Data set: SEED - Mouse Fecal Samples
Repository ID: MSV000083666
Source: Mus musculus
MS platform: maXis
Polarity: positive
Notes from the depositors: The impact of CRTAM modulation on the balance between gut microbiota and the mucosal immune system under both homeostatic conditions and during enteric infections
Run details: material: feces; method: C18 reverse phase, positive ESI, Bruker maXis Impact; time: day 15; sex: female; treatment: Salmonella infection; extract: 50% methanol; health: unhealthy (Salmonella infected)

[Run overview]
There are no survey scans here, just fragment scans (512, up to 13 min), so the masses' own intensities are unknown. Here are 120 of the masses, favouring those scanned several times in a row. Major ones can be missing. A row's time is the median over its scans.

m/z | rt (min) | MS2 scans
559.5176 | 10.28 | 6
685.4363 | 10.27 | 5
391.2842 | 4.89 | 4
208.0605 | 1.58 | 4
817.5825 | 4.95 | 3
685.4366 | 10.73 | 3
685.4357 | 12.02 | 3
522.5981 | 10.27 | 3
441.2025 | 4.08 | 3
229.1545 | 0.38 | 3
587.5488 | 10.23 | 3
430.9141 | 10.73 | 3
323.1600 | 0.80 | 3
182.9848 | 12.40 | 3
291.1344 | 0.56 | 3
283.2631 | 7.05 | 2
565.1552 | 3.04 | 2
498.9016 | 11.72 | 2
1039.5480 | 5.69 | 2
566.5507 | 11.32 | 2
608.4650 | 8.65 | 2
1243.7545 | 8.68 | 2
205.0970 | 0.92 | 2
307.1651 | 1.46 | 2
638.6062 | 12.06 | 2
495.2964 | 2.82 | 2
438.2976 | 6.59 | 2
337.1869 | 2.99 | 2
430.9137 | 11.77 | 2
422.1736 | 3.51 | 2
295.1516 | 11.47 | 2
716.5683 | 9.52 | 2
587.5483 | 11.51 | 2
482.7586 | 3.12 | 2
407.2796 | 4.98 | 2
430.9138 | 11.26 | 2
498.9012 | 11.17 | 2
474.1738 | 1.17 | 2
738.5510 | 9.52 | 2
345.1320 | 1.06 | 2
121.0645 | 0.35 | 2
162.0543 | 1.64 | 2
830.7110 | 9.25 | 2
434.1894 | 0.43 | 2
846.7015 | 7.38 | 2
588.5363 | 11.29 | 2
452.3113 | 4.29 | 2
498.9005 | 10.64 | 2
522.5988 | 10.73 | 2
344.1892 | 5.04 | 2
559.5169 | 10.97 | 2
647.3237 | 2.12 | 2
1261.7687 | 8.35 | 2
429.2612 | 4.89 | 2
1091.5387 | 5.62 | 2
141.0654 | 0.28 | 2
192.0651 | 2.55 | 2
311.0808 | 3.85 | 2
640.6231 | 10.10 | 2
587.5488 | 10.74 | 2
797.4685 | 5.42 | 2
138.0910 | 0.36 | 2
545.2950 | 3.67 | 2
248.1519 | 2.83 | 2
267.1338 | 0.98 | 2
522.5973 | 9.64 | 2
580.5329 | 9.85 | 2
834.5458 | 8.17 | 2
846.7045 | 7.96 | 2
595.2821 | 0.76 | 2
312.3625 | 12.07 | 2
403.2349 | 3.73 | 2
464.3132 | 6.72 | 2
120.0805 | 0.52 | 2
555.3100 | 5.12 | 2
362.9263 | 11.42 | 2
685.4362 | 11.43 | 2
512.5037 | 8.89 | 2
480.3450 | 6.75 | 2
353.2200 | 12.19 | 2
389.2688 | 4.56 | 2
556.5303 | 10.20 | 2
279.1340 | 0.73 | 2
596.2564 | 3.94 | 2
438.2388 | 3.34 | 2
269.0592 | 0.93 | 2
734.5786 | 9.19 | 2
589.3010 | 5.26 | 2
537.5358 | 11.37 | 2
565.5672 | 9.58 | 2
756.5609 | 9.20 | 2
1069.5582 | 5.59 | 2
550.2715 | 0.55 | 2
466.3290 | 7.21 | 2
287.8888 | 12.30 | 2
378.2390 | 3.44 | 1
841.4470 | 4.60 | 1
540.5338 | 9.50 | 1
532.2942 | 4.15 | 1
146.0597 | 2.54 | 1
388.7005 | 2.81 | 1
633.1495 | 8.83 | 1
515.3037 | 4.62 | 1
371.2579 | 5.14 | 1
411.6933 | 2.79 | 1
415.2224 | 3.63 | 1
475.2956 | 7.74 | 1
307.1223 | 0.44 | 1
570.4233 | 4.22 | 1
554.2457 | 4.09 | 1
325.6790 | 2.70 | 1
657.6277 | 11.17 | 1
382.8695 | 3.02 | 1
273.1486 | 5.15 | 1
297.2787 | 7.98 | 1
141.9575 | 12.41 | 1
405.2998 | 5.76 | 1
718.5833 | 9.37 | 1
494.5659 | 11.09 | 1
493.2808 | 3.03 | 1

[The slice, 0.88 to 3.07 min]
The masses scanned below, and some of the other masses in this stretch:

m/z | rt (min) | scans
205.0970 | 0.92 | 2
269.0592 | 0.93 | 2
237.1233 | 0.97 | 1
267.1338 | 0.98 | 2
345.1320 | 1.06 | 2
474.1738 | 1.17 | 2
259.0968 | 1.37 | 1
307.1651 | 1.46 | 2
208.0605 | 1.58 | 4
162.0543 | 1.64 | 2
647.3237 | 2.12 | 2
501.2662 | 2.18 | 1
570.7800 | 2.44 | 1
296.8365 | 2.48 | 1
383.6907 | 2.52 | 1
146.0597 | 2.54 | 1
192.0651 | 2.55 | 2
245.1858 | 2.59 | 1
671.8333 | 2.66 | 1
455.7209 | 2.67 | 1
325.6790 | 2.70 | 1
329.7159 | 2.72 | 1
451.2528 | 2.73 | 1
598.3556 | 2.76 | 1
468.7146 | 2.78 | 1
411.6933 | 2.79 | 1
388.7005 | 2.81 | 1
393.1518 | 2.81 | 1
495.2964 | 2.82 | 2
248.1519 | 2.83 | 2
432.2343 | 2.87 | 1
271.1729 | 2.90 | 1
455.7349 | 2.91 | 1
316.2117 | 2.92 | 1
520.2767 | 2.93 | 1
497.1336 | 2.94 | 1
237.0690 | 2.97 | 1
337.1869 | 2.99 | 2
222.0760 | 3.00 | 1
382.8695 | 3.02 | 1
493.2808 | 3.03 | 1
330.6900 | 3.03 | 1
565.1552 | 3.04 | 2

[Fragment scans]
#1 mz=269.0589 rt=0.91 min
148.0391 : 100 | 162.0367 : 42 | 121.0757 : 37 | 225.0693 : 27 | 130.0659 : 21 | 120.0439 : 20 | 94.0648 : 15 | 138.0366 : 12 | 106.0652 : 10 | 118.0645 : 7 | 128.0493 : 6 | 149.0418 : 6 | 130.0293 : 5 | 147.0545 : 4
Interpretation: Likely formula C11H12N2O4S ([M+H]+, ion C11H13N2O4S+). Likely class: Carboxylic acids and derivatives.
Peak formulas, by exact mass: m/z 225.0693 C10H13N2O2S+ (CO2 lost); m/z 162.0367 C9H8NS+; m/z 148.0391 C8H6NO2+; m/z 147.0545 C8H7N2O+; m/z 138.0366 C7H8NS+; m/z 128.0493 C9H6N+; m/z 121.0757 C7H9N2+; m/z 120.0439 C7H6NO+; m/z 118.0645 C8H8N+; m/z 106.0652 C7H8N+; m/z 94.0648 C6H8N+

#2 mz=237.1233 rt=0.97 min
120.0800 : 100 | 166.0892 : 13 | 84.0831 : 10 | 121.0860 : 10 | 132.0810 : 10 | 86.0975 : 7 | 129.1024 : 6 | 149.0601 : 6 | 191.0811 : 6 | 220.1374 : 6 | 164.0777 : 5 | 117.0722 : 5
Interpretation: Likely formula C12H16N2O3 ([M+H]+, ion C12H17N2O3+).
Peak formulas, by exact mass: m/z 191.0811 C10H11N2O2+ (C2H6O lost); m/z 149.0601 C9H9O2+ (C3H8N2O lost); m/z 132.0810 C9H10N+; m/z 129.1024 C6H13N2O+; m/z 120.0800 C8H10N+
Ranked candidates for C12H16N2O3 [M+H]+: 2-(ethylcarbamoylamino)-3-phenylpropanoic acid, CCNC(=O)NC(Cc1ccccc1)C(=O)O: 0.14; Ala-phe, CC(N)C(=O)NC(Cc1ccccc1)C(=O)O: 0.11; beta-Ala-Phe, NCCC(=O)NC(Cc1ccccc1)C(=O)O: 0.05; none of these: 0.70

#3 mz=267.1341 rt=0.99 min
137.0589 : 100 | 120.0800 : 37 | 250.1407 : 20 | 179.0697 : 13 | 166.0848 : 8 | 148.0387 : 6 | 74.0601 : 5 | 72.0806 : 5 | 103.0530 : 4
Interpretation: Tentative composition C13H19N2O4+. Likely class: Carboxylic acids and derivatives. This scan alone may not settle the call.
Peak formulas, by exact mass: m/z 179.0697 C10H11O3+ (C3H8N2O lost); m/z 148.0387 C8H6NO2+; m/z 137.0589 C8H9O2+; m/z 120.0800 C8H10N+; m/z 74.0601 C3H8NO+; m/z 72.0806 C4H10N+

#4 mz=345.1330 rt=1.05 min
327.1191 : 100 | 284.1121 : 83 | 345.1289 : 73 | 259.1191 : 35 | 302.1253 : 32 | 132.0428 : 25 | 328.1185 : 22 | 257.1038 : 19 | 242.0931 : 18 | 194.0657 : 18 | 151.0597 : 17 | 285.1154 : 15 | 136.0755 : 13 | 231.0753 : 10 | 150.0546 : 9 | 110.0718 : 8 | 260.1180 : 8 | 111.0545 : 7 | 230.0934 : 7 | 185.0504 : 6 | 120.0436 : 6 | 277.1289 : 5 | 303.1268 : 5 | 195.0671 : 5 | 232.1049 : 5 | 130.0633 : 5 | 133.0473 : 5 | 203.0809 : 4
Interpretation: Small ions: 151.0597 C5H11O5+, 136.0755 C8H10NO+, 111.0545 C5H7N2O+. No formula scored well. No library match.

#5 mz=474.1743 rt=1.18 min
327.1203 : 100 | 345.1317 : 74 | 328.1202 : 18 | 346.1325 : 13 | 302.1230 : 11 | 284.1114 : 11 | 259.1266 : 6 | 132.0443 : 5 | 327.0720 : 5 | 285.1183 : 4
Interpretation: Likely Folinic acid, Nc1nc(=O)c2c([nH]1)NCC(CNc1ccc(C(=O)NC(CCC(=O)O)C(=O)O)cc1)N2C=O (C20H23N7O7, [M+H]+). Likely class: Carboxylic acids and derivatives.
Peak formulas, by exact mass: m/z 327.1203 C15H15N6O3+ (piece *C(=O)c1ccc(NCC2CNc3[nH]c(N)nc(=O)c3N2C=O)cc1); m/z 327.0720 C15H11N4O5+; m/z 285.1183 C11H17N4O5+; m/z 284.1114 C13H18NO6+; m/z 132.0443 C8H6NO+
Ranked candidates for C20H23N7O7 [M+H]+: Folinic acid, Nc1nc(=O)c2c([nH]1)NCC(CNc1ccc(C(=O)NC(CCC(=O)O)C(=O)O)cc1)N2C=O: 0.73; CN1C(=O)c2nc(N)nc(=O)n2CC1CNc1ccc(C(=O)NC(CCC(=O)O)C(=O)O)cc1: 0.05; 10-Formyltetrahydrofolate, Nc1nc2c(c(=O)[nH]1)NC(CN(C=O)c1ccc(C(=O)NC(CCC(=O)O)C(=O)O)cc1)CN2: 0.03; none of these: 0.19

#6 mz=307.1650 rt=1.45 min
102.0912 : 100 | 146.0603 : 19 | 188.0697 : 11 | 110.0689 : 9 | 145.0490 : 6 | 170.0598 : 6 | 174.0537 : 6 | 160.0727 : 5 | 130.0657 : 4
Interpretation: Likely formula C16H22N2O4 ([M+H]+, ion C16H23N2O4+).
Peak formulas, by exact mass: m/z 188.0697 C11H10NO2+; m/z 174.0537 C10H8NO2+; m/z 146.0603 C9H8NO+; m/z 145.0490 C6H9O4+; m/z 130.0657 C9H8N+; m/z 102.0912 C5H12NO+

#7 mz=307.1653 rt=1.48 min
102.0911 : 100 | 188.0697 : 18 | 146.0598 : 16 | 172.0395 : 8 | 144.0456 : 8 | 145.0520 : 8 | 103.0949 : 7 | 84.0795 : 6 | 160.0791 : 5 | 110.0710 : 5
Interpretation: Likely formula C16H22N2O4 ([M+H]+, ion C16H23N2O4+).
Peak formulas, by exact mass: m/z 188.0697 C11H10NO2+; m/z 146.0598 C9H8NO+; m/z 102.0911 C5H12NO+

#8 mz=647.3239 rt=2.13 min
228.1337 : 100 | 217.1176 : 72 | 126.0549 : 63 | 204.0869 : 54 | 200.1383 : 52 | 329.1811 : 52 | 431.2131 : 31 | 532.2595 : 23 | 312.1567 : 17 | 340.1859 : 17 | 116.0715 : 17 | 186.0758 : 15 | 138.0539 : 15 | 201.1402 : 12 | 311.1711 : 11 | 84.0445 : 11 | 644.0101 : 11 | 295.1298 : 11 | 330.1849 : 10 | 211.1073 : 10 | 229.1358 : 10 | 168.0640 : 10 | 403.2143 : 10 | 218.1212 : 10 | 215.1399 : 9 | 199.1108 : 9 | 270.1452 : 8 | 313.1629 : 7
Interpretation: Likely formula C27H46N6O12 ([M+H]+, ion C27H47N6O12+).
Peak formulas, by exact mass: m/z 532.2595 C22H38N5O10+; m/z 403.2143 C12H31N6O9+; m/z 340.1859 C16H26N3O5+; m/z 311.1711 C14H23N4O4+; m/z 295.1298 C15H15N6O+; m/z 270.1452 C12H20N3O4+; m/z 228.1337 C10H18N3O3+; m/z 217.1176 C9H17N2O4+; m/z 211.1073 C10H15N2O3+; m/z 200.1383 C9H18N3O2+; m/z 199.1108 C14H15O+; m/z 186.0758 C8H12NO4+; m/z 138.0539 C7H8NO2+; m/z 126.0549 C6H8NO2+; m/z 84.0445 C4H6NO+
Ranked candidates for C27H46N6O12 [M+H]+: CC(=O)NC1C(NC(=O)CC(N)C(=O)NC(CC(C)C)C(=O)NC(C(=O)N2CCCC2C(=O)O)C(C)O)OC(CO)C(O)C1O (in silico): 0.14; none of these: 0.86

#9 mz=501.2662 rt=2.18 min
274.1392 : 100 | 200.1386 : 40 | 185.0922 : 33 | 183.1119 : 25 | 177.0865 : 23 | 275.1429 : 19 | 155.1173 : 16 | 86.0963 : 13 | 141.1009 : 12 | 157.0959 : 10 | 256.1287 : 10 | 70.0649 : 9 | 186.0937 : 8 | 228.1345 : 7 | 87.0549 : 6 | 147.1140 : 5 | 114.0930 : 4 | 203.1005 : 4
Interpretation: Small ions: 155.1173 C8H15N2O+, 87.0549 C3H7N2O+, 86.0963 C5H12N+, 70.0649 C4H8N+. No formula scored well. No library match.

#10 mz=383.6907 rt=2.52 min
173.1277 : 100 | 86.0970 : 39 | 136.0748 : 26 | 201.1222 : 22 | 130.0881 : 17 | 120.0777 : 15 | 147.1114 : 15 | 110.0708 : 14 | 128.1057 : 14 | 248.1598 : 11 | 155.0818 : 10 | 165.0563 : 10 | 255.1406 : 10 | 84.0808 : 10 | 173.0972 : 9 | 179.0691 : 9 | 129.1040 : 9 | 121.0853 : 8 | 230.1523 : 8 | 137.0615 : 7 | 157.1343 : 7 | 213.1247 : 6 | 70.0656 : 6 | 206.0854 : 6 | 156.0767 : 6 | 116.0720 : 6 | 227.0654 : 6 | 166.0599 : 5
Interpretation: Small ions: 156.0767 C6H10N3O2+, 121.0853 C5H13O3+, 110.0708 C5H8N3+, 84.0808 C5H10N+. No formula scored well. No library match.

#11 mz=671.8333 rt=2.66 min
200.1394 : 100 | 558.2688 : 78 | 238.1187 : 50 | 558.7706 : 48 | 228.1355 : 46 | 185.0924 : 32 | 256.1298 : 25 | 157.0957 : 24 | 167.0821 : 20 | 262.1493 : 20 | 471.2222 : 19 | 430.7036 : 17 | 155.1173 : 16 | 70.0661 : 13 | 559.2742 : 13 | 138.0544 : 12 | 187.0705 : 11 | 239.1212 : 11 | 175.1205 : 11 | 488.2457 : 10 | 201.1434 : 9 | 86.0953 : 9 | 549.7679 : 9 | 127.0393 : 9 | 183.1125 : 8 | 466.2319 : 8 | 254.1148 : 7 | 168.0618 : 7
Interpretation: Small ions: 155.1173 C8H15N2O+, 138.0544 C7H8NO2+. No formula scored well. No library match.

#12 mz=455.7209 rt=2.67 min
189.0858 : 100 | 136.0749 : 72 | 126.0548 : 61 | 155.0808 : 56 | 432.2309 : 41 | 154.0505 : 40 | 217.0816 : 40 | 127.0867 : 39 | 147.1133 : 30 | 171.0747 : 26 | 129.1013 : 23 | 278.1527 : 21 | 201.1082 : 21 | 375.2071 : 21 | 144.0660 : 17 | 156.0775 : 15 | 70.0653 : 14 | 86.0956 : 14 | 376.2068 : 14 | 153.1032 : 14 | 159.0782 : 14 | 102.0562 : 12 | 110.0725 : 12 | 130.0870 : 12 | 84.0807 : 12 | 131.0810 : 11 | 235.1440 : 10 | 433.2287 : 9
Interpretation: Small ions: 155.0808 C7H11N2O2+, 131.0810 C5H11N2O2+, 127.0867 C6H11N2O+, 126.0548 C6H8NO2+, 84.0807 C5H10N+, 70.0653 C4H8N+. No formula scored well. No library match.

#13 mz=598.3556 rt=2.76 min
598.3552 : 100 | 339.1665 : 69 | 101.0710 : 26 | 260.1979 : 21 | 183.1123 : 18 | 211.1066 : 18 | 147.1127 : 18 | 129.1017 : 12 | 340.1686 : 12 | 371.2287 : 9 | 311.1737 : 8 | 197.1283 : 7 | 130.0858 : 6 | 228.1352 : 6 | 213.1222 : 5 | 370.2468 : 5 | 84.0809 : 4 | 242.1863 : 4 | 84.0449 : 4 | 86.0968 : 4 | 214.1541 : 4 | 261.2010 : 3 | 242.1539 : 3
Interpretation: Likely formula C27H47N7O8 ([M+H]+, ion C27H48N7O8+). Likely class: Polypeptides.
Peak formulas, by exact mass: m/z 598.3552 C27H48N7O8+ (precursor); m/z 371.2287 C17H31N4O5+; m/z 339.1665 C15H23N4O5+; m/z 242.1863 C12H24N3O2+; m/z 242.1539 C16H20NO+; m/z 214.1541 C10H20N3O2+; m/z 213.1222 C10H17N2O3+; m/z 211.1066 C10H15N2O3+; m/z 197.1283 C10H17N2O2+; m/z 183.1123 C9H15N2O2+; m/z 147.1127 C6H15N2O2+; m/z 130.0858 C6H12NO2+; m/z 129.1017 C6H13N2O+; m/z 101.0710 C4H9N2O+; m/z 86.0968 C5H12N+; m/z 84.0809 C5H10N+; m/z 84.0449 C4H6NO+
Ranked candidates for C27H47N7O8 [M+H]+: CC(C)CC(NC(=O)C(CCC(N)=O)NC(=O)C(NC(=O)C1CCC(=O)N1)C(C)C)C(=O)NC(CCCCN)C(=O)O (in silico): 0.08; CCC(C)C(NC(=O)C(CCC(N)=O)NC(=O)C(NC(=O)C1CCC(=O)N1)C(C)C)C(=O)NC(CCCCN)C(=O)O (in silico): 0.05; none of these: 0.87

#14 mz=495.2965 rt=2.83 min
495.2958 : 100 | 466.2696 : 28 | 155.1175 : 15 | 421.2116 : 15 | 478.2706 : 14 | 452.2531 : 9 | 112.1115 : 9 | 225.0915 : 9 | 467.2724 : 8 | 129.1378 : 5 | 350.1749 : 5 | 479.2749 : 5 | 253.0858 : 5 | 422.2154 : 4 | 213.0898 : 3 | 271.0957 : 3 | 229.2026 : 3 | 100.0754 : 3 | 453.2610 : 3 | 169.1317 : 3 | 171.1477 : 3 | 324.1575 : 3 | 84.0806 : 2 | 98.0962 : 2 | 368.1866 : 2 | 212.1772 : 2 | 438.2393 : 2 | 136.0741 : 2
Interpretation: Likely formula C28H38N4O4 ([M+H]+, ion C28H39N4O4+). Likely class: Macrolactams.
Peak formulas, by exact mass: m/z 495.2958 C28H39N4O4+ (precursor); m/z 478.2706 C28H36N3O4+ (NH3 lost); m/z 466.2696 C27H36N3O4+ (CH3N lost); m/z 453.2610 C26H35N3O4+•; m/z 452.2531 C26H34N3O4+ (C2H5N lost); m/z 438.2393 C25H32N3O4+ (C3H7N lost); m/z 421.2116 C25H29N2O4+ (C3H10N2 lost); m/z 350.1749 C22H24NO3+; m/z 271.0957 C16H15O4+; m/z 253.0858 C16H13O3+; m/z 229.2026 C11H25N4O+; m/z 225.0915 C15H13O2+; m/z 213.0898 C14H13O2+; m/z 155.1175 C8H15N2O+; m/z 129.1378 C7H17N2+; m/z 112.1115 C7H14N+; m/z 100.0754 C5H10NO+; m/z 98.0962 C6H12N+; m/z 84.0806 C5H10N+
Ranked candidates for C28H38N4O4 [M+H]+: O=C1CC2NCCCNCCCCN(CCCN1)C(=O)CCc1ccc(O)c(c1)Oc1ccc2cc1 (in silico): 0.17; none of these: 0.83

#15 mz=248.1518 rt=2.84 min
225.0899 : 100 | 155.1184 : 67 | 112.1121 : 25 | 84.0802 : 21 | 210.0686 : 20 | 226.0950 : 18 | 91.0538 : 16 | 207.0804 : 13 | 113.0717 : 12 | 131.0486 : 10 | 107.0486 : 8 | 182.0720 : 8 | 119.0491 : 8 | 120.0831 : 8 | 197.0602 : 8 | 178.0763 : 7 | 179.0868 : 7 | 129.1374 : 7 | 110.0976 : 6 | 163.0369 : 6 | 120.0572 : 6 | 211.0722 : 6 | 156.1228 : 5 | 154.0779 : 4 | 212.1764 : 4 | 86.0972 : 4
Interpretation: Small ions: 112.1121 C7H14N+, 84.0802 C5H10N+. Often a marker: 84.0802 (lysine or pipecolate immonium); isomers are possible. No formula scored well. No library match.

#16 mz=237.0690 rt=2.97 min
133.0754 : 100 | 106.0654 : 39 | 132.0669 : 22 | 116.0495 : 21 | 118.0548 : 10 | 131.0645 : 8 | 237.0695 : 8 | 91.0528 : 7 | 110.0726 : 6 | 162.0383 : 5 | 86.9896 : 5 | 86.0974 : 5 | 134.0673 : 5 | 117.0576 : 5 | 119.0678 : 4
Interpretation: The ion is C11H13N2O2S+.
Peak formulas, by exact mass: m/z 237.0695 C11H13N2O2S+ (precursor); m/z 133.0754 C8H9N2+; m/z 116.0495 C8H6N+; m/z 106.0654 C7H8N+; m/z 86.9896 C3H3OS+
Ranked candidates for C11H12N2O2S [M+H]+: COC(=O)c1sc2nc(C)cc(C)c2c1N: 0.10; none of these: 0.90

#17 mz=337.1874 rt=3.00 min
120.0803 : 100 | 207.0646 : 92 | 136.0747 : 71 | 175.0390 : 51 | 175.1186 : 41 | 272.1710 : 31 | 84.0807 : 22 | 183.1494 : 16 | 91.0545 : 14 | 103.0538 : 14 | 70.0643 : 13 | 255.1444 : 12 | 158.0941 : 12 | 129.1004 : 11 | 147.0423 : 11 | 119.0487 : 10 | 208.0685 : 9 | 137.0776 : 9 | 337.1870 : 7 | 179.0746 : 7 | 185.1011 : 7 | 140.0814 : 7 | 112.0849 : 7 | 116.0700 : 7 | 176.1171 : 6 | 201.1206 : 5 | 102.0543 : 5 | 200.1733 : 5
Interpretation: Small ions: 140.0814 C6H10N3O+, 120.0803 C8H10N+, 116.0700 C5H10NO2+, 103.0538 C8H7+, 102.0543 C4H8NO2+, 91.0545 C7H7+, 84.0807 C5H10N+. Often a marker: 120.0803 (phenylalanine immonium), 84.0807 (lysine or pipecolate immonium); isomers are possible. No formula scored well. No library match.

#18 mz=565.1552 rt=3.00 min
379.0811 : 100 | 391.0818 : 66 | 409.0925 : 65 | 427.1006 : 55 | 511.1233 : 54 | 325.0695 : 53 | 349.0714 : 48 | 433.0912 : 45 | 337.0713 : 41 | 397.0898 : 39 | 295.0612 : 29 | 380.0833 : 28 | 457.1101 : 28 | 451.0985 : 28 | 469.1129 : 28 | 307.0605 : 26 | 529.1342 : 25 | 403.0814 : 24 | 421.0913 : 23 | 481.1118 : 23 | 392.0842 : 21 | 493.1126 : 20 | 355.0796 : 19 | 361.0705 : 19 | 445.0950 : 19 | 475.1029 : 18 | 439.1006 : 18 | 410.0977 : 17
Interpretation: The ion is C26H29O14+.

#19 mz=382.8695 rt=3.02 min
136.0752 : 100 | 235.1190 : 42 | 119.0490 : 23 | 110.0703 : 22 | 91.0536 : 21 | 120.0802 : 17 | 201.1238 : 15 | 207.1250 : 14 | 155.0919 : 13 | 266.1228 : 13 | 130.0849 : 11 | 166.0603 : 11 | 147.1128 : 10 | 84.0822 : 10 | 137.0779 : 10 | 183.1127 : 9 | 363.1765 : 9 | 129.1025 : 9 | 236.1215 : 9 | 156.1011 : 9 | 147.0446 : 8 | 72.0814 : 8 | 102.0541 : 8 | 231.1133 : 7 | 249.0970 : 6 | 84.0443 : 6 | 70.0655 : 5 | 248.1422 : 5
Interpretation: Small ions: 155.0919 C6H11N4O+, 147.1128 C6H15N2O2+, 136.0752 C8H10NO+, 129.1025 C6H13N2O+, 120.0802 C8H10N+, 91.0536 C7H7+, 84.0443 C4H6NO+. Often a marker: 136.0752 (tyrosine immonium), 120.0802 (phenylalanine immonium), 91.0536 (benzyl or tropylium); isomers are possible. No formula scored well. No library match.

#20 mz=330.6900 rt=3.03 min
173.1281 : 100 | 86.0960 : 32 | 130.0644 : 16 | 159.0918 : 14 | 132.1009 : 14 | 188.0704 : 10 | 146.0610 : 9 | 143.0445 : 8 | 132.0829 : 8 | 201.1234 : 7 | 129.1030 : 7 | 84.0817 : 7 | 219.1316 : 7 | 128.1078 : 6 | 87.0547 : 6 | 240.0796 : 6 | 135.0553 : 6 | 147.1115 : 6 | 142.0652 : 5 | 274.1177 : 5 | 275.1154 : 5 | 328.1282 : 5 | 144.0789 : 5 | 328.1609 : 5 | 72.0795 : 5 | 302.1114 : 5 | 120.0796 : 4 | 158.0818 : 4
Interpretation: Small ions: 130.0644 C9H8N+, 87.0547 C3H7N2O+, 86.0960 C5H12N+. Often a marker: 130.0644 (indole methylene), 86.0960 (leucine or isoleucine immonium); isomers are possible. No formula scored well. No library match.

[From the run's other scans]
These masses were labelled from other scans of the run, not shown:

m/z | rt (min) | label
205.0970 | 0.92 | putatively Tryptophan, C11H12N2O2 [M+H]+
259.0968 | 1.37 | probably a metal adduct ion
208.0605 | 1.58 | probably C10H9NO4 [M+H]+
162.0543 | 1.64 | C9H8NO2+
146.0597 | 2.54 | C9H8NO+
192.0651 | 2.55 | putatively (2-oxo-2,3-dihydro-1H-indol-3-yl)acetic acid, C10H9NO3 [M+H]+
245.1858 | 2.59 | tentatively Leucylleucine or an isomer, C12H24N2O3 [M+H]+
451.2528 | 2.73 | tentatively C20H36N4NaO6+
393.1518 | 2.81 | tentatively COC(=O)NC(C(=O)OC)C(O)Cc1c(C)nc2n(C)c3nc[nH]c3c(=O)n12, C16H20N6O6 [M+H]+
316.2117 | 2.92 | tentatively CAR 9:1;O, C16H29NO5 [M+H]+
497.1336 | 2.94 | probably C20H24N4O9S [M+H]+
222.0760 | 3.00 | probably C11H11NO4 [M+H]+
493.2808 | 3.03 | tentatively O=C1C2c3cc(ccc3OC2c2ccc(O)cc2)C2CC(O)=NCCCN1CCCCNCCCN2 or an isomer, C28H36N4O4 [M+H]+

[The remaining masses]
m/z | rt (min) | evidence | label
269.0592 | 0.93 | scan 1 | probably C11H12N2O4S [M+H]+
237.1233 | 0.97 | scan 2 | probably C12H16N2O3 [M+H]+
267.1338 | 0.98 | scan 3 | tentatively C13H19N2O4+
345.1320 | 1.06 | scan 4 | unassigned
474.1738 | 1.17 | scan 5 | likely Folinic acid, C20H23N7O7 [M+H]+
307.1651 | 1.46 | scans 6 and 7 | probably C16H22N2O4 [M+H]+
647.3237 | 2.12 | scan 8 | probably C27H46N6O12 [M+H]+
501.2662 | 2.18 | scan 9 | unassigned
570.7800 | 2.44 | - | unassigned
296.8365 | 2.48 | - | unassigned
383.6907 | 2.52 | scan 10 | unassigned
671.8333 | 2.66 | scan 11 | unassigned
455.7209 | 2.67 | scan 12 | unassigned
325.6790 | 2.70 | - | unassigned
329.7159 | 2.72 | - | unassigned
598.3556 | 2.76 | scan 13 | probably C27H47N7O8 [M+H]+
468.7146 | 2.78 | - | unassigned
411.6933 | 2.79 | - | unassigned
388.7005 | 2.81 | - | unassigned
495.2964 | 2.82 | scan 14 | probably C28H38N4O4 [M+H]+
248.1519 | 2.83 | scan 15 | unassigned
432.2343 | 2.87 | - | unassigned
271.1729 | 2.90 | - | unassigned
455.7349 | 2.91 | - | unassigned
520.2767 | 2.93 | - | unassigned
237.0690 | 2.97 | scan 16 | C11H13N2O2S+
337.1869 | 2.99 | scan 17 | unassigned
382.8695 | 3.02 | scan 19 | unassigned
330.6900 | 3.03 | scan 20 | unassigned
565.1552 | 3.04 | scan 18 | probably C26H29O14+